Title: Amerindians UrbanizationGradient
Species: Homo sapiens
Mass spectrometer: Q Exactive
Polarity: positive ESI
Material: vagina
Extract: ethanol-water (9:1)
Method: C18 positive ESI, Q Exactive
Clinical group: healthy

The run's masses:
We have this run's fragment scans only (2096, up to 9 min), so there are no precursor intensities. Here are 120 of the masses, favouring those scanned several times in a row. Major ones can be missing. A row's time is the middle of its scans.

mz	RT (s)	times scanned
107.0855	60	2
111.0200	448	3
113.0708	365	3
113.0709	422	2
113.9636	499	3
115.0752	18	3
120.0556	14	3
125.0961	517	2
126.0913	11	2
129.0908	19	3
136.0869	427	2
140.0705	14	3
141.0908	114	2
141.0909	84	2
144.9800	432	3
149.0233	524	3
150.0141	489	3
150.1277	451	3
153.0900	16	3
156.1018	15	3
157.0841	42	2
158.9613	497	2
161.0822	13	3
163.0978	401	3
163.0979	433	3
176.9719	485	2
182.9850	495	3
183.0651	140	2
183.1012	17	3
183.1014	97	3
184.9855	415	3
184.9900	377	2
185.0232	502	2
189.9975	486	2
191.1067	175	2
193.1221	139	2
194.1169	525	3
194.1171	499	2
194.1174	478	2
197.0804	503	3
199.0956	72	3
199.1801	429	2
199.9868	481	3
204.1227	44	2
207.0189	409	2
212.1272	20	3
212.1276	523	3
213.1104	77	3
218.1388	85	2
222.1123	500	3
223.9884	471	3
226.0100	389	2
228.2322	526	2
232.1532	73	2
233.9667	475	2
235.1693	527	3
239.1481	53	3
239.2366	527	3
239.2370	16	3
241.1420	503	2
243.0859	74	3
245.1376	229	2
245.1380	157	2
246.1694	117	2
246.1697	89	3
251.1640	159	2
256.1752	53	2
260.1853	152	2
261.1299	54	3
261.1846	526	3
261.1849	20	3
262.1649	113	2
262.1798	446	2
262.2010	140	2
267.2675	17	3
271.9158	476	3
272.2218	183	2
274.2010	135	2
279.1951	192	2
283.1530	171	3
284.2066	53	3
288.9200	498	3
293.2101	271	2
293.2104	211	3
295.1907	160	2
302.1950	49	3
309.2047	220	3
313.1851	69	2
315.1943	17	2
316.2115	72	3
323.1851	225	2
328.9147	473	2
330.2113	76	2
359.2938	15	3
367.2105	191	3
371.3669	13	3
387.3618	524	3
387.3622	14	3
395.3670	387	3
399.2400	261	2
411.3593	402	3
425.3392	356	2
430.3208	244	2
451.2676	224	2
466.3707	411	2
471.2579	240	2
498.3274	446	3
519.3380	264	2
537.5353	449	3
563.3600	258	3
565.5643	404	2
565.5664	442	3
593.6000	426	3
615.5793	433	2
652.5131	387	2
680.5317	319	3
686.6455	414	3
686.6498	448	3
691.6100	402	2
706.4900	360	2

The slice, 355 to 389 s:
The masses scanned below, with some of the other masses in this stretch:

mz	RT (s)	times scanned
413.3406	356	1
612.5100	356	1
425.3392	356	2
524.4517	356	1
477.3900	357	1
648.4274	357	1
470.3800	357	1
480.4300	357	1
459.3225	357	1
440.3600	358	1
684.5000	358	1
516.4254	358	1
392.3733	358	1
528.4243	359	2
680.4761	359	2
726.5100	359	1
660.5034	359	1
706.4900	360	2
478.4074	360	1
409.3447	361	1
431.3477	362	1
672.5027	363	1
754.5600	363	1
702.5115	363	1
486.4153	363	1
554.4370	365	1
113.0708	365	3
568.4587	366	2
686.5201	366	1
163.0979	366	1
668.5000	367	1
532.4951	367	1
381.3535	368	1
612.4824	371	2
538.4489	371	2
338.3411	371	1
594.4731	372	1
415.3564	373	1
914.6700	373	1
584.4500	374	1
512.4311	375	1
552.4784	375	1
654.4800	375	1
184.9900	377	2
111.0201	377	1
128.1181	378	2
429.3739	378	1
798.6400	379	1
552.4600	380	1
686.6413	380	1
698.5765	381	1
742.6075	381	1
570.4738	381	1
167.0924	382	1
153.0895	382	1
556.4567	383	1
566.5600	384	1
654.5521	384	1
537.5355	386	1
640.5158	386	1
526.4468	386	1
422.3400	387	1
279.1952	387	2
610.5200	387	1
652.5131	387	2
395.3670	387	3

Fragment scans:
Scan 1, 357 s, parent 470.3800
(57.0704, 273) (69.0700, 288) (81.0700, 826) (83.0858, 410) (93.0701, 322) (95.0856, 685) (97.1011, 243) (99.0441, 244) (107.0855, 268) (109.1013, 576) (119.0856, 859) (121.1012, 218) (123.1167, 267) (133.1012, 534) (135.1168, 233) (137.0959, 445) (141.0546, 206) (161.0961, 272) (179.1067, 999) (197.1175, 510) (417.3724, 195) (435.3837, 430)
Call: Fragments with one fitting formula: 135.1168 C10H15+, 123.1167 C9H15+, 119.0856 C9H11+, 109.1013 C8H13+, 107.0855 C8H11+, 97.1011 C7H13+, 95.0856 C7H11+, 93.0701 C7H9+, 83.0858 C6H11+, 81.0700 C6H9+, 69.0700 C5H9+, 57.0704 C4H9+. No formula scored well. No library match.

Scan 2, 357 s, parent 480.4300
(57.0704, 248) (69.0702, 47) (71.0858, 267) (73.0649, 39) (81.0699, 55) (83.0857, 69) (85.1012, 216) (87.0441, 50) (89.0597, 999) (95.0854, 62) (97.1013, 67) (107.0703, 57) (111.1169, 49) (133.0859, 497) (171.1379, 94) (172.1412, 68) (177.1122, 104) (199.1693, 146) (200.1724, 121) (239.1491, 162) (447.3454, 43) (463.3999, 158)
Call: Fragments with one fitting formula: 107.0703 C4H11O3+, 97.1013 C7H13+, 95.0854 C7H11+, 89.0597 C4H9O2+, 85.1012 C6H13+, 83.0857 C6H11+, 81.0699 C6H9+, 71.0858 C5H11+, 57.0704 C4H9+. No formula scored well. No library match.

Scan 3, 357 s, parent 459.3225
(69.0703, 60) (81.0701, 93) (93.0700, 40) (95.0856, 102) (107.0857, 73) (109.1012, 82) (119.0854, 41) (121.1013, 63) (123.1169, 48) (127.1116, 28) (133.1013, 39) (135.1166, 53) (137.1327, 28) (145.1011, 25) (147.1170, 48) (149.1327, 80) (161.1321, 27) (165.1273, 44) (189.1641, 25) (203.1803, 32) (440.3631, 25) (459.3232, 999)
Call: Tentative composition C30H44NaO2+. Another ion of the same compound would help confirm this.
Assigned peaks:
  m/z 69.0703 C5H9+
  m/z 81.0701 C6H9+
  m/z 93.0700 C7H9+
  m/z 95.0856 C7H11+
  m/z 107.0857 C8H11+
  m/z 109.1012 C8H13+
  m/z 119.0854 C9H11+
  m/z 123.1169 C9H15+
  m/z 127.1116 C8H15O+
  m/z 135.1166 C10H15+
  m/z 137.1327 C10H17+
  m/z 145.1011 C11H13+
  m/z 147.1170 C11H15+
  m/z 149.1327 C11H17+
  m/z 161.1321 C12H17+
  m/z 165.1273 C11H17O+
  m/z 189.1641 C14H21+
  m/z 203.1803 C15H23+
  m/z 459.3232 precursor

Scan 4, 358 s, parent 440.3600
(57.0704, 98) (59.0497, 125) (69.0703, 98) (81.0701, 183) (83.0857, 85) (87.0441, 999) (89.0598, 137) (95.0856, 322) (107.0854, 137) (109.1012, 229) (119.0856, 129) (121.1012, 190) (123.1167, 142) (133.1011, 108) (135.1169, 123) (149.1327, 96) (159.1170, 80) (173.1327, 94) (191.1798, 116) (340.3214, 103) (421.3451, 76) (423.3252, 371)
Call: Fragments with one fitting formula: 173.1327 C13H17+, 159.1170 C12H15+, 149.1327 C11H17+, 135.1169 C10H15+, 123.1167 C9H15+, 119.0856 C9H11+, 109.1012 C8H13+, 107.0854 C8H11+, 95.0856 C7H11+, 89.0598 C4H9O2+, 87.0441 C4H7O2+, 83.0857 C6H11+, 81.0701 C6H9+, 69.0703 C5H9+, 59.0497 C3H7O+, 57.0704 C4H9+. No formula scored well. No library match.

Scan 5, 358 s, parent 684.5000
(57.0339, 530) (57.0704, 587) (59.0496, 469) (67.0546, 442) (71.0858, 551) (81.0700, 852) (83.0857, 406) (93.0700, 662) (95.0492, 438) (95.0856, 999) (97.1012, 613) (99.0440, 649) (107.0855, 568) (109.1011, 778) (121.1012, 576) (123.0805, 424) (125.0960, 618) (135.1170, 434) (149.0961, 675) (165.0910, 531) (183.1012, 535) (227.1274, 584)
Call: Fragments with one fitting formula: 135.1170 C10H15+, 109.1011 C8H13+, 107.0855 C8H11+, 97.1012 C7H13+, 95.0856 C7H11+, 95.0492 C6H7O+, 93.0700 C7H9+, 83.0857 C6H11+, 81.0700 C6H9+, 71.0858 C5H11+, 67.0546 C5H7+, 59.0496 C3H7O+, 57.0704 C4H9+, 57.0339 C3H5O+. No formula scored well. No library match.

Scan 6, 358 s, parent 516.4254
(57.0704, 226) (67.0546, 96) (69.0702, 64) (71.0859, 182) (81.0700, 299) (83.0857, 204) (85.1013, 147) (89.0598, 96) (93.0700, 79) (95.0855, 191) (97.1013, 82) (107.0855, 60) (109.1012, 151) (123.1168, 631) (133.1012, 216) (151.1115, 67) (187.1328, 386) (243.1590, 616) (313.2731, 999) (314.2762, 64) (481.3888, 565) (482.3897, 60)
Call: Tentative composition C29H58NO6+.
Assigned peaks:
  m/z 57.0704 C4H9+
  m/z 67.0546 C5H7+
  m/z 69.0702 C5H9+
  m/z 71.0859 C5H11+
  m/z 81.0700 C6H9+
  m/z 83.0857 C6H11+
  m/z 85.1013 C6H13+
  m/z 93.0700 C7H9+
  m/z 95.0855 C7H11+
  m/z 97.1013 C7H13+
  m/z 107.0855 C8H11+
  m/z 109.1012 C8H13+
  m/z 123.1168 C9H15+
  m/z 151.1115 C10H15O+
  m/z 187.1328 C10H19O3+
  m/z 243.1590 C13H23O4+
  m/z 313.2731 C19H37O3+
  m/z 481.3888 C29H53O5+ loss of H2O + NH3

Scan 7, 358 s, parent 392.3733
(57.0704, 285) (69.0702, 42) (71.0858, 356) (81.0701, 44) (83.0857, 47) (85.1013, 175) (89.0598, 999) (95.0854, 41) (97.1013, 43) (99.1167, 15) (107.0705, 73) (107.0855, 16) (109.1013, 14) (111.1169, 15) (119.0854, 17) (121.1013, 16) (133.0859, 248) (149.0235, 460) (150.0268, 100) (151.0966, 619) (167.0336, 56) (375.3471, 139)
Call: [M+NH4]+ of C22H46O4; a weak lead is 2-[2-(2-hexadecoxyethoxy)ethoxy]ethanol, CCCCCCCCCCCCCCCCOCCOCCOCCO or something close to it.
Assigned peaks:
  m/z 57.0704 C4H9+
  m/z 69.0702 C5H9+
  m/z 71.0858 C5H11+
  m/z 81.0701 C6H9+
  m/z 83.0857 C6H11+
  m/z 85.1013 C6H13+
  m/z 95.0854 C7H11+
  m/z 97.1013 C7H13+
  m/z 107.0705 C4H11O3+
  m/z 151.0966 C6H15O4+
  m/z 375.3471 C22H47O4+ loss of NH3

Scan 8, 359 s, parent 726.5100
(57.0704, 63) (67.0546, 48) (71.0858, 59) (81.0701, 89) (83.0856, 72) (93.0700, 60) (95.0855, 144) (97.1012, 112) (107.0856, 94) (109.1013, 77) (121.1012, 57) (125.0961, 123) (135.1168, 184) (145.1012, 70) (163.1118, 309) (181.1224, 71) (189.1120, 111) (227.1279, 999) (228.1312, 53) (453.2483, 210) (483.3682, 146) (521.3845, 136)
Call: Likely formula C40H68O10 ([M+NH4]+, ion C40H72NO10+).
Assigned peaks:
  m/z 57.0704 C4H9+
  m/z 67.0546 C5H7+
  m/z 71.0858 C5H11+
  m/z 81.0701 C6H9+
  m/z 83.0856 C6H11+
  m/z 93.0700 C7H9+
  m/z 95.0855 C7H11+
  m/z 97.1012 C7H13+
  m/z 107.0856 C8H11+
  m/z 109.1013 C8H13+
  m/z 135.1168 C10H15+
  m/z 145.1012 C11H13+
  m/z 163.1118 C11H15O+
  m/z 181.1224 C11H17O2+
  m/z 189.1120 C9H17O4+
  m/z 227.1279 C12H19O4+
  m/z 453.2483 C24H37O8+
  m/z 483.3682 C28H51O6+
  m/z 521.3845 C31H53O6+

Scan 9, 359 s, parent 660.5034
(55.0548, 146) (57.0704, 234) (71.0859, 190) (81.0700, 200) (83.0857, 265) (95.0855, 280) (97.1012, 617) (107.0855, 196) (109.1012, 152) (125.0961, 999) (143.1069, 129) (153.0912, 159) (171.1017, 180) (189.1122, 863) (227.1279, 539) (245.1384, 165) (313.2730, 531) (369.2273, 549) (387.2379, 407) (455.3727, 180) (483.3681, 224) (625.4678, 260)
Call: Tentative composition C36H70NO9+.
Assigned peaks:
  m/z 55.0548 C4H7+
  m/z 57.0704 C4H9+
  m/z 71.0859 C5H11+
  m/z 81.0700 C6H9+
  m/z 83.0857 C6H11+
  m/z 95.0855 C7H11+
  m/z 97.1012 C7H13+
  m/z 107.0855 C8H11+
  m/z 109.1012 C8H13+
  m/z 143.1069 C8H15O2+
  m/z 153.0912 C9H13O2+
  m/z 171.1017 C9H15O3+
  m/z 189.1122 C9H17O4+
  m/z 227.1279 C12H19O4+
  m/z 245.1384 C12H21O5+
  m/z 313.2730 C19H37O3+
  m/z 387.2379 C20H35O7+
  m/z 455.3727 C27H51O5+
  m/z 483.3681 C28H51O6+
  m/z 625.4678 C36H65O8+ loss of H2O + NH3

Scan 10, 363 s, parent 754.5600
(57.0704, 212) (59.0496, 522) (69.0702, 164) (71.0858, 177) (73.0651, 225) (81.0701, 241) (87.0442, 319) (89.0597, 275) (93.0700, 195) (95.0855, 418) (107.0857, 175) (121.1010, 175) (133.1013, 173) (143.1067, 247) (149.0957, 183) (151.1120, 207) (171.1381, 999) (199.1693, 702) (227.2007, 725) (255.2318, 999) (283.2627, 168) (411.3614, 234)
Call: Fragments with one fitting formula: 151.1120 C10H15O+, 107.0857 C8H11+, 95.0855 C7H11+, 93.0700 C7H9+, 89.0597 C4H9O2+, 87.0442 C4H7O2+, 81.0701 C6H9+, 73.0651 C4H9O+, 71.0858 C5H11+, 69.0702 C5H9+, 59.0496 C3H7O+, 57.0704 C4H9+. No formula scored well. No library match.

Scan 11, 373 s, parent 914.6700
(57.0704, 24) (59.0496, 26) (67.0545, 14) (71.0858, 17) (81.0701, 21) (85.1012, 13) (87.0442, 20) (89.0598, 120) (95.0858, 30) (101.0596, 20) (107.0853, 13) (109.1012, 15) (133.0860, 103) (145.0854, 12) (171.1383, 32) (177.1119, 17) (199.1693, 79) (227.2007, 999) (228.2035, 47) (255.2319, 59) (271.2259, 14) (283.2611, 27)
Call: Fragments with one fitting formula: 89.0598 C4H9O2+. No formula scored well. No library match.

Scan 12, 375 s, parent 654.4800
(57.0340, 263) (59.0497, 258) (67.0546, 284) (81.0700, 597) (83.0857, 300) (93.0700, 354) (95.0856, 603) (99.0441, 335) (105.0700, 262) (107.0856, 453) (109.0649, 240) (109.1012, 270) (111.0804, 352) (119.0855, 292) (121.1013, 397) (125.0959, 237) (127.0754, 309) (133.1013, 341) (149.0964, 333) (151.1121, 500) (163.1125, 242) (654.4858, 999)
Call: Fragments with one fitting formula: 163.1125 C11H15O+, 151.1121 C10H15O+, 149.0964 C10H13O+, 119.0855 C9H11+, 109.1012 C8H13+, 109.0649 C7H9O+, 107.0856 C8H11+, 105.0700 C8H9+, 99.0441 C5H7O2+, 95.0856 C7H11+, 93.0700 C7H9+, 83.0857 C6H11+, 81.0700 C6H9+, 67.0546 C5H7+, 59.0497 C3H7O+, 57.0340 C3H5O+. Tentative formulas, best first: C33H68NO11+, score 0.11. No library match.

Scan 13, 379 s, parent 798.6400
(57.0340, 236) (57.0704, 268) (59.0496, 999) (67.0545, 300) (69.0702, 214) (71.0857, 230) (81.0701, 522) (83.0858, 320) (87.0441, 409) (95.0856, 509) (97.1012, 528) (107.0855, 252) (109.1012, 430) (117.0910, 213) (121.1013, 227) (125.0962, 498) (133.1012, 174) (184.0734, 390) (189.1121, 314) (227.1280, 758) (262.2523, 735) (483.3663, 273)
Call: Fragments with one fitting formula: 109.1012 C8H13+, 107.0855 C8H11+, 97.1012 C7H13+, 95.0856 C7H11+, 87.0441 C4H7O2+, 83.0858 C6H11+, 81.0701 C6H9+, 71.0857 C5H11+, 69.0702 C5H9+, 67.0545 C5H7+, 59.0496 C3H7O+, 57.0704 C4H9+, 57.0340 C3H5O+. No formula scored well. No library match.

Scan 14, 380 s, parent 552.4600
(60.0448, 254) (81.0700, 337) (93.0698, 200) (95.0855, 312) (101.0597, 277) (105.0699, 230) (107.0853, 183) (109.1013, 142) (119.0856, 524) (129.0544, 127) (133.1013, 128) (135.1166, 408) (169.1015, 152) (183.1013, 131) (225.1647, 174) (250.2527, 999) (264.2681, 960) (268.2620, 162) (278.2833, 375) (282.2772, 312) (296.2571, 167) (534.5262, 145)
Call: Fragments with one fitting formula: 169.1015 C13H13+, 135.1166 C10H15+, 119.0856 C9H11+, 109.1013 C8H13+, 107.0853 C8H11+, 105.0699 C8H9+, 95.0855 C7H11+, 93.0698 C7H9+, 81.0700 C6H9+, 60.0448 C2H6NO+. Tentative formulas, best first: C33H62NO5+, score 0.37. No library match.

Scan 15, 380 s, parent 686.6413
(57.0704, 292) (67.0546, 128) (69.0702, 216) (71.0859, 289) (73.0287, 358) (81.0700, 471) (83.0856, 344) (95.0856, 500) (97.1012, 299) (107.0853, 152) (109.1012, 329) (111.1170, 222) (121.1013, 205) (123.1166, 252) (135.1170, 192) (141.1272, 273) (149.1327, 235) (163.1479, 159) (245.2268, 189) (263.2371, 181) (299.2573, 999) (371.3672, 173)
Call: Likely formula C45H80O3 ([M+NH4]+, ion C45H84NO3+). Likely class: Steroids and steroid derivatives.
Assigned peaks:
  m/z 57.0704 C4H9+
  m/z 67.0546 C5H7+
  m/z 69.0702 C5H9+
  m/z 71.0859 C5H11+
  m/z 73.0287 C3H5O2+
  m/z 81.0700 C6H9+
  m/z 83.0856 C6H11+
  m/z 95.0856 C7H11+
  m/z 97.1012 C7H13+
  m/z 107.0853 C8H11+
  m/z 109.1012 C8H13+
  m/z 111.1170 C8H15+
  m/z 123.1166 C9H15+
  m/z 135.1170 C10H15+
  m/z 141.1272 C9H17O+
  m/z 149.1327 C11H17+
  m/z 163.1479 C12H19+
  m/z 245.2268 C18H29+
  m/z 263.2371 C18H31O+
  m/z 299.2573 C18H35O3+
  m/z 371.3672 C27H47+

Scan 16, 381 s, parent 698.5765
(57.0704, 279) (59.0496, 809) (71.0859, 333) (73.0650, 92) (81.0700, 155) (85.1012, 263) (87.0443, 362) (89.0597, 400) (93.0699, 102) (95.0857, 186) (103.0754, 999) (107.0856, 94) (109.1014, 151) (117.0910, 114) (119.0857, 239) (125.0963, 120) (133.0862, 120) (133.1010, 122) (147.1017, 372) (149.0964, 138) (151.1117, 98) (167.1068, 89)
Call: Tentative composition C37H80NO10+.
Possible structures for C37H76O10 [M+NH4]+ (probability):
  CCCCCCCCCCCCCCCCCCOCCOCCOCCOCCOCCOCCOCCOCCOCCOC, p=0.38
  not listed, p=0.62
Assigned peaks:
  m/z 57.0704 C4H9+
  m/z 59.0496 C3H7O+
  m/z 71.0859 C5H11+
  m/z 73.0650 C4H9O+
  m/z 81.0700 C6H9+
  m/z 85.1012 C6H13+
  m/z 87.0443 C4H7O2+
  m/z 93.0699 C7H9+
  m/z 95.0857 C7H11+
  m/z 103.0754 C5H11O2+
  m/z 107.0856 C8H11+
  m/z 109.1014 C8H13+
  m/z 117.0910 C6H13O2+
  m/z 119.0857 C9H11+
  m/z 147.1017 C7H15O3+
  m/z 149.0964 C10H13O+
  m/z 151.1117 C10H15O+
  m/z 167.1068 C10H15O2+

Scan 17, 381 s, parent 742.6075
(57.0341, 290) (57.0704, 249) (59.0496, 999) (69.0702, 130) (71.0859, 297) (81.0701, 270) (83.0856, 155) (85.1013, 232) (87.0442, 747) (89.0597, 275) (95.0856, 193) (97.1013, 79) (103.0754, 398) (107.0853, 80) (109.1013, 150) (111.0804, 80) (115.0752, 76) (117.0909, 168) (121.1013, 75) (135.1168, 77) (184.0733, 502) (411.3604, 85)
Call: Fragments with one fitting formula: 135.1168 C10H15+, 109.1013 C8H13+, 107.0853 C8H11+, 97.1013 C7H13+, 95.0856 C7H11+, 89.0597 C4H9O2+, 87.0442 C4H7O2+, 85.1013 C6H13+, 83.0856 C6H11+, 81.0701 C6H9+, 71.0859 C5H11+, 69.0702 C5H9+, 59.0496 C3H7O+, 57.0704 C4H9+, 57.0341 C3H5O+. Tentative formulas, best first: C43H85NO6P+, score 0.27. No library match.

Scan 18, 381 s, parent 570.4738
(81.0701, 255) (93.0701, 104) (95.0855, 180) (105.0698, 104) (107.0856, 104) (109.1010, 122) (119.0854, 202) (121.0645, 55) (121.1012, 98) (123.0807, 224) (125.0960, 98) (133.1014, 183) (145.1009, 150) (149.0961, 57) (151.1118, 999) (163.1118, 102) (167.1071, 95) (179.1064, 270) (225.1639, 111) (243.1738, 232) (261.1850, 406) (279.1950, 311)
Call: Tentative composition C33H64NO6+.
Assigned peaks:
  m/z 81.0701 C6H9+
  m/z 93.0701 C7H9+
  m/z 95.0855 C7H11+
  m/z 105.0698 C8H9+
  m/z 107.0856 C8H11+
  m/z 109.1010 C8H13+
  m/z 119.0854 C9H11+
  m/z 121.0645 C8H9O+
  m/z 145.1009 C11H13+
  m/z 149.0961 C10H13O+
  m/z 151.1118 C10H15O+
  m/z 163.1118 C11H15O+
  m/z 167.1071 C10H15O2+
  m/z 179.1064 C11H15O2+
  m/z 225.1639 C17H21+
  m/z 243.1738 C17H23O+
  m/z 261.1850 C17H25O2+
  m/z 279.1950 C17H27O3+

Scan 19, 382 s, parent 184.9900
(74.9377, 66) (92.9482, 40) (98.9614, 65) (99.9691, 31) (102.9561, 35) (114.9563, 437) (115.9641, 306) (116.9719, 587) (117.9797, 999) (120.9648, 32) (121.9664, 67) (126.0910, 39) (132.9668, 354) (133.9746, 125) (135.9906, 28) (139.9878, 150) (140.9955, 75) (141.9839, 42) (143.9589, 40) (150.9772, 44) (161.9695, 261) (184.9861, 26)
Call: Reads as inorganic or metal-containing ion.

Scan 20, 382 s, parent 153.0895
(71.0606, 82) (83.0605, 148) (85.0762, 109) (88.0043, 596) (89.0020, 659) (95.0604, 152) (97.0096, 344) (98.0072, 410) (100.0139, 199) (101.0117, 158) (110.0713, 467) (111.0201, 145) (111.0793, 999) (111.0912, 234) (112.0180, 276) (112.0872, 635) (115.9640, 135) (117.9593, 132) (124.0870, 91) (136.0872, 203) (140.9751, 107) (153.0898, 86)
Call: Mass differences fit C2H2O to 111.0793. Fragments with one fitting formula: 124.0870 C6H10N3+, 111.0912 C6H11N2+, 110.0713 C5H8N3+, 95.0604 C5H7N2+, 85.0762 C4H9N2+, 83.0605 C4H7N2+. No formula scored well. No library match.

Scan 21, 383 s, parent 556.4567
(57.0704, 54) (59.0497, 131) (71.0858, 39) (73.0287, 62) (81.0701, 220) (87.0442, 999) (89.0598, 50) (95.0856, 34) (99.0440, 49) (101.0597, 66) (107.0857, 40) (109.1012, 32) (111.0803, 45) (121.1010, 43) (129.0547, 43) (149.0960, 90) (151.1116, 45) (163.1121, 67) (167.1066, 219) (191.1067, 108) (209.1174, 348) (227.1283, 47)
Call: Likely formula C32H58O6 ([M+NH4]+, ion C32H62NO6+).
Assigned peaks:
  m/z 57.0704 C4H9+
  m/z 59.0497 C3H7O+
  m/z 73.0287 C3H5O2+
  m/z 81.0701 C6H9+
  m/z 87.0442 C4H7O2+
  m/z 99.0440 C5H7O2+
  m/z 101.0597 C5H9O2+
  m/z 111.0803 C7H11O+
  m/z 129.0547 C6H9O3+
  m/z 149.0960 C10H13O+
  m/z 151.1116 C10H15O+
  m/z 163.1121 C11H15O+
  m/z 167.1066 C10H15O2+
  m/z 191.1067 C12H15O2+
  m/z 209.1174 C12H17O3+
  m/z 227.1283 C12H19O4+

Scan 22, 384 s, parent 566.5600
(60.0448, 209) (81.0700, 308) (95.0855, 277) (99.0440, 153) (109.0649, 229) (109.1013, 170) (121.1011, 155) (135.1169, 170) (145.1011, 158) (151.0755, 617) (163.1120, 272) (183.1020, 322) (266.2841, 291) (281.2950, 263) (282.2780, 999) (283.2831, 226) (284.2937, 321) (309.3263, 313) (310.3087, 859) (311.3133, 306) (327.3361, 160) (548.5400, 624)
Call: Fragments with one fitting formula: 163.1120 C11H15O+, 145.1011 C11H13+, 135.1169 C10H15+, 109.1013 C8H13+, 109.0649 C7H9O+, 95.0855 C7H11+, 81.0700 C6H9+, 60.0448 C2H6NO+. No formula scored well. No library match.

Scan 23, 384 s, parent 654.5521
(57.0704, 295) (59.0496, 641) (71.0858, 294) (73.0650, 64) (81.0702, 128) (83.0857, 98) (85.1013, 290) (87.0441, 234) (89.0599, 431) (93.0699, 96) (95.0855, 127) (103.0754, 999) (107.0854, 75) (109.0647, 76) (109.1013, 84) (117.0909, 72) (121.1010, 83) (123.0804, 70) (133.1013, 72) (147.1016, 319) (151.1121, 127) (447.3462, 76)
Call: [M+NH4]+ of C35H72O9; a weak lead is CCCCCCCCCCCCCCCCCCOCCOCCOCCOCCOCCOCCOCCOCCOC or something close to it. This scan alone may not settle the call.
Possible structures for C35H72O9 [M+NH4]+ (probability):
  CCCCCCCCCCCCCCCCCCOCCOCCOCCOCCOCCOCCOCCOCCOC, p=0.30
  not listed, p=0.70
Assigned peaks:
  m/z 57.0704 C4H9+
  m/z 59.0496 C3H7O+
  m/z 71.0858 C5H11+
  m/z 73.0650 C4H9O+
  m/z 81.0702 C6H9+
  m/z 83.0857 C6H11+
  m/z 85.1013 C6H13+
  m/z 87.0441 C4H7O2+
  m/z 93.0699 C7H9+
  m/z 95.0855 C7H11+
  m/z 103.0754 C5H11O2+
  m/z 107.0854 C8H11+
  m/z 109.0647 C7H9O+
  m/z 109.1013 C8H13+
  m/z 117.0909 C6H13O2+
  m/z 147.1016 C7H15O3+
  m/z 151.1121 C10H15O+

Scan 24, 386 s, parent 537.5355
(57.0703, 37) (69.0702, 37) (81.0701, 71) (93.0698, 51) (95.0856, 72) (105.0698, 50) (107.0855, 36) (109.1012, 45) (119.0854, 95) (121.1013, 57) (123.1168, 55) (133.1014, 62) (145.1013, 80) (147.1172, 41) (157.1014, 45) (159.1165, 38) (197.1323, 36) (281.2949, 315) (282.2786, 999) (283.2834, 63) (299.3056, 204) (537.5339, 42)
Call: [M+H]+ of C34H68N2O2; a weak lead is N-[2-(hexadecanoylamino)ethyl]hexadecanamide, CCCCCCCCCCCCCCCC(=O)NCCNC(=O)CCCCCCCCCCCCCCC or something close to it. Likely class: Fatty Acyls.
Assigned peaks:
  m/z 81.0701 C6H9+
  m/z 93.0698 C7H9+
  m/z 95.0856 C7H11+
  m/z 105.0698 C8H9+
  m/z 109.1012 C8H13+
  m/z 119.0854 C9H11+
  m/z 123.1168 C9H15+
  m/z 145.1013 C11H13+
  m/z 147.1172 C11H15+
  m/z 157.1014 C12H13+
  m/z 281.2949 C18H37N2+
  m/z 282.2786 C18H36NO+
  m/z 299.3056 C18H39N2O+
  m/z 537.5339 precursor

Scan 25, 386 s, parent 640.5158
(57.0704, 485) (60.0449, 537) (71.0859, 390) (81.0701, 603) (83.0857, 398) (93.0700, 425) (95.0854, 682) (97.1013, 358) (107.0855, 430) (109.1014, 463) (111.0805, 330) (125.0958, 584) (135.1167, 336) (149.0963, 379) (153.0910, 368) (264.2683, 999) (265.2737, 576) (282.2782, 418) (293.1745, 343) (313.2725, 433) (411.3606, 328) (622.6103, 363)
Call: Tentative composition C37H70NO7+. This scan alone may not settle the call.
Assigned peaks:
  m/z 57.0704 C4H9+
  m/z 71.0859 C5H11+
  m/z 81.0701 C6H9+
  m/z 83.0857 C6H11+
  m/z 93.0700 C7H9+
  m/z 95.0854 C7H11+
  m/z 97.1013 C7H13+
  m/z 107.0855 C8H11+
  m/z 109.1014 C8H13+
  m/z 111.0805 C7H11O+
  m/z 135.1167 C10H15+
  m/z 149.0963 C10H13O+
  m/z 153.0910 C9H13O2+
  m/z 264.2683 C18H34N+
  m/z 282.2782 C18H36NO+
  m/z 293.1745 C17H25O4+
  m/z 313.2725 C19H37O3+

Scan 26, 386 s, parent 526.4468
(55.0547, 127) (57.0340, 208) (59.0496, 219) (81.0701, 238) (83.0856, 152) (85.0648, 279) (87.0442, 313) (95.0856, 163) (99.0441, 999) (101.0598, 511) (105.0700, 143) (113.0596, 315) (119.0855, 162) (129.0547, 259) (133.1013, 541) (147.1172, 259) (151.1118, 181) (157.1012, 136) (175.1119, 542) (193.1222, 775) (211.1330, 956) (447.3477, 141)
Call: Tentative formulas, best first: C31H60NO5+, score 0.87. Under C31H60NO5+: assigned product ions: 211.1330 C12H19O3+, 193.1222 C12H17O2+, 175.1119 C12H15O+, 157.1012 C12H13+, 151.1118 C10H15O+, 147.1172 C11H15+, 129.0547 C6H9O3+, 119.0855 C9H11+, 113.0596 C6H9O2+, 105.0700 C8H9+, 101.0598 C5H9O2+, 99.0441 C5H7O2+, 95.0856 C7H11+, 87.0442 C4H7O2+, 85.0648 C5H9O+, 83.0856 C6H11+, 81.0701 C6H9+, 59.0496 C3H7O+, 57.0340 C3H5O+, 55.0547 C4H7+. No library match.

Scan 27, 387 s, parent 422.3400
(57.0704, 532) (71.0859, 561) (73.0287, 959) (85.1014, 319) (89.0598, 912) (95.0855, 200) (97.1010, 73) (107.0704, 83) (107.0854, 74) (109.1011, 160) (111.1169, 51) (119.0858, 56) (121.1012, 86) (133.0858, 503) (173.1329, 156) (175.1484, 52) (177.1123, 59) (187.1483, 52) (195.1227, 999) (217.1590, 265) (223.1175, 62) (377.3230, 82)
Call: Fragments with one fitting formula: 173.1329 C13H17+, 119.0858 C9H11+, 111.1169 C8H15+, 109.1011 C8H13+, 107.0854 C8H11+, 107.0704 C4H11O3+, 97.1010 C7H13+, 95.0855 C7H11+, 89.0598 C4H9O2+, 85.1014 C6H13+, 73.0287 C3H5O2+, 71.0859 C5H11+, 57.0704 C4H9+. No formula scored well. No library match.

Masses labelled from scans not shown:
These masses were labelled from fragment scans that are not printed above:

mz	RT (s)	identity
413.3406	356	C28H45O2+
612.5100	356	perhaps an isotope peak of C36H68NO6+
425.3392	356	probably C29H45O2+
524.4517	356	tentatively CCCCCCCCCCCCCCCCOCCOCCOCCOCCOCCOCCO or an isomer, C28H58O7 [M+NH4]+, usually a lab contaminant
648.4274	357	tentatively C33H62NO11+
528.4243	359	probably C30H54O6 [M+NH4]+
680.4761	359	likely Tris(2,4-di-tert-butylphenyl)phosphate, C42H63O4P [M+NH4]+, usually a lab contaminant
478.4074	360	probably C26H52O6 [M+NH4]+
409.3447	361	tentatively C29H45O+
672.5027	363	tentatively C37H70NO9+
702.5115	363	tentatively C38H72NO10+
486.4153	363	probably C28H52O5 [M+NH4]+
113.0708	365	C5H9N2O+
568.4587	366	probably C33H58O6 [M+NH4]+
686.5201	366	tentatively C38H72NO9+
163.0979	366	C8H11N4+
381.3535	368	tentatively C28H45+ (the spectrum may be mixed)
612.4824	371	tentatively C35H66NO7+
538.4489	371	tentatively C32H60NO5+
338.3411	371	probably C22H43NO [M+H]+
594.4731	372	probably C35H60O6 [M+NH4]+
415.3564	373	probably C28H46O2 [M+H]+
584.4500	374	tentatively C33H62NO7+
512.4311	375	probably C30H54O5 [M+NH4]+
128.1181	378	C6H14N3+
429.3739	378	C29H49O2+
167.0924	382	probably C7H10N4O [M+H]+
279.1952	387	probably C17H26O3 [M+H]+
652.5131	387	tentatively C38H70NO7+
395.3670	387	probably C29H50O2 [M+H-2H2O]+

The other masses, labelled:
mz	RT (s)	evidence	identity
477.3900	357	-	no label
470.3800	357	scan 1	no label
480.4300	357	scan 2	no label
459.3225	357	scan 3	tentatively C30H44NaO2+
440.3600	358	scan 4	no label
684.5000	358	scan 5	no label
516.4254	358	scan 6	tentatively C29H58NO6+
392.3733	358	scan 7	tentatively 2-[2-(2-hexadecoxyethoxy)ethoxy]ethanol or an isomer, C22H46O4 [M+NH4]+, usually a lab contaminant
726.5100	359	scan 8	probably C40H68O10 [M+NH4]+
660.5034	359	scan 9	tentatively C36H70NO9+
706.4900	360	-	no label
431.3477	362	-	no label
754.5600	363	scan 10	no label
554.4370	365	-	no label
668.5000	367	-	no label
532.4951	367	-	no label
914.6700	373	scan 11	no label
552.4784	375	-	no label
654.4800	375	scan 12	no label
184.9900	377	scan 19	probably an inorganic or metal-containing ion
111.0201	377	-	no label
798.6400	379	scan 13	no label
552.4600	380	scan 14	no label
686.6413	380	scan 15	probably C45H80O3 [M+NH4]+
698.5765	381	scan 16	tentatively C37H80NO10+
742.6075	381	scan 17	no label
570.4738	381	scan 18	tentatively C33H64NO6+
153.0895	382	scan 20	no label
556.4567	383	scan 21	probably C32H58O6 [M+NH4]+
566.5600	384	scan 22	no label
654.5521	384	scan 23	tentatively CCCCCCCCCCCCCCCCCCOCCOCCOCCOCCOCCOCCOCCOCCOC or an isomer, C35H72O9 [M+NH4]+, usually a lab contaminant
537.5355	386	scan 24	tentatively N-[2-(hexadecanoylamino)ethyl]hexadecanamide or an isomer, C34H68N2O2 [M+H]+, usually a lab contaminant
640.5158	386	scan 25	tentatively C37H70NO7+
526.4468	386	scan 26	no label
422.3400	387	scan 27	no label
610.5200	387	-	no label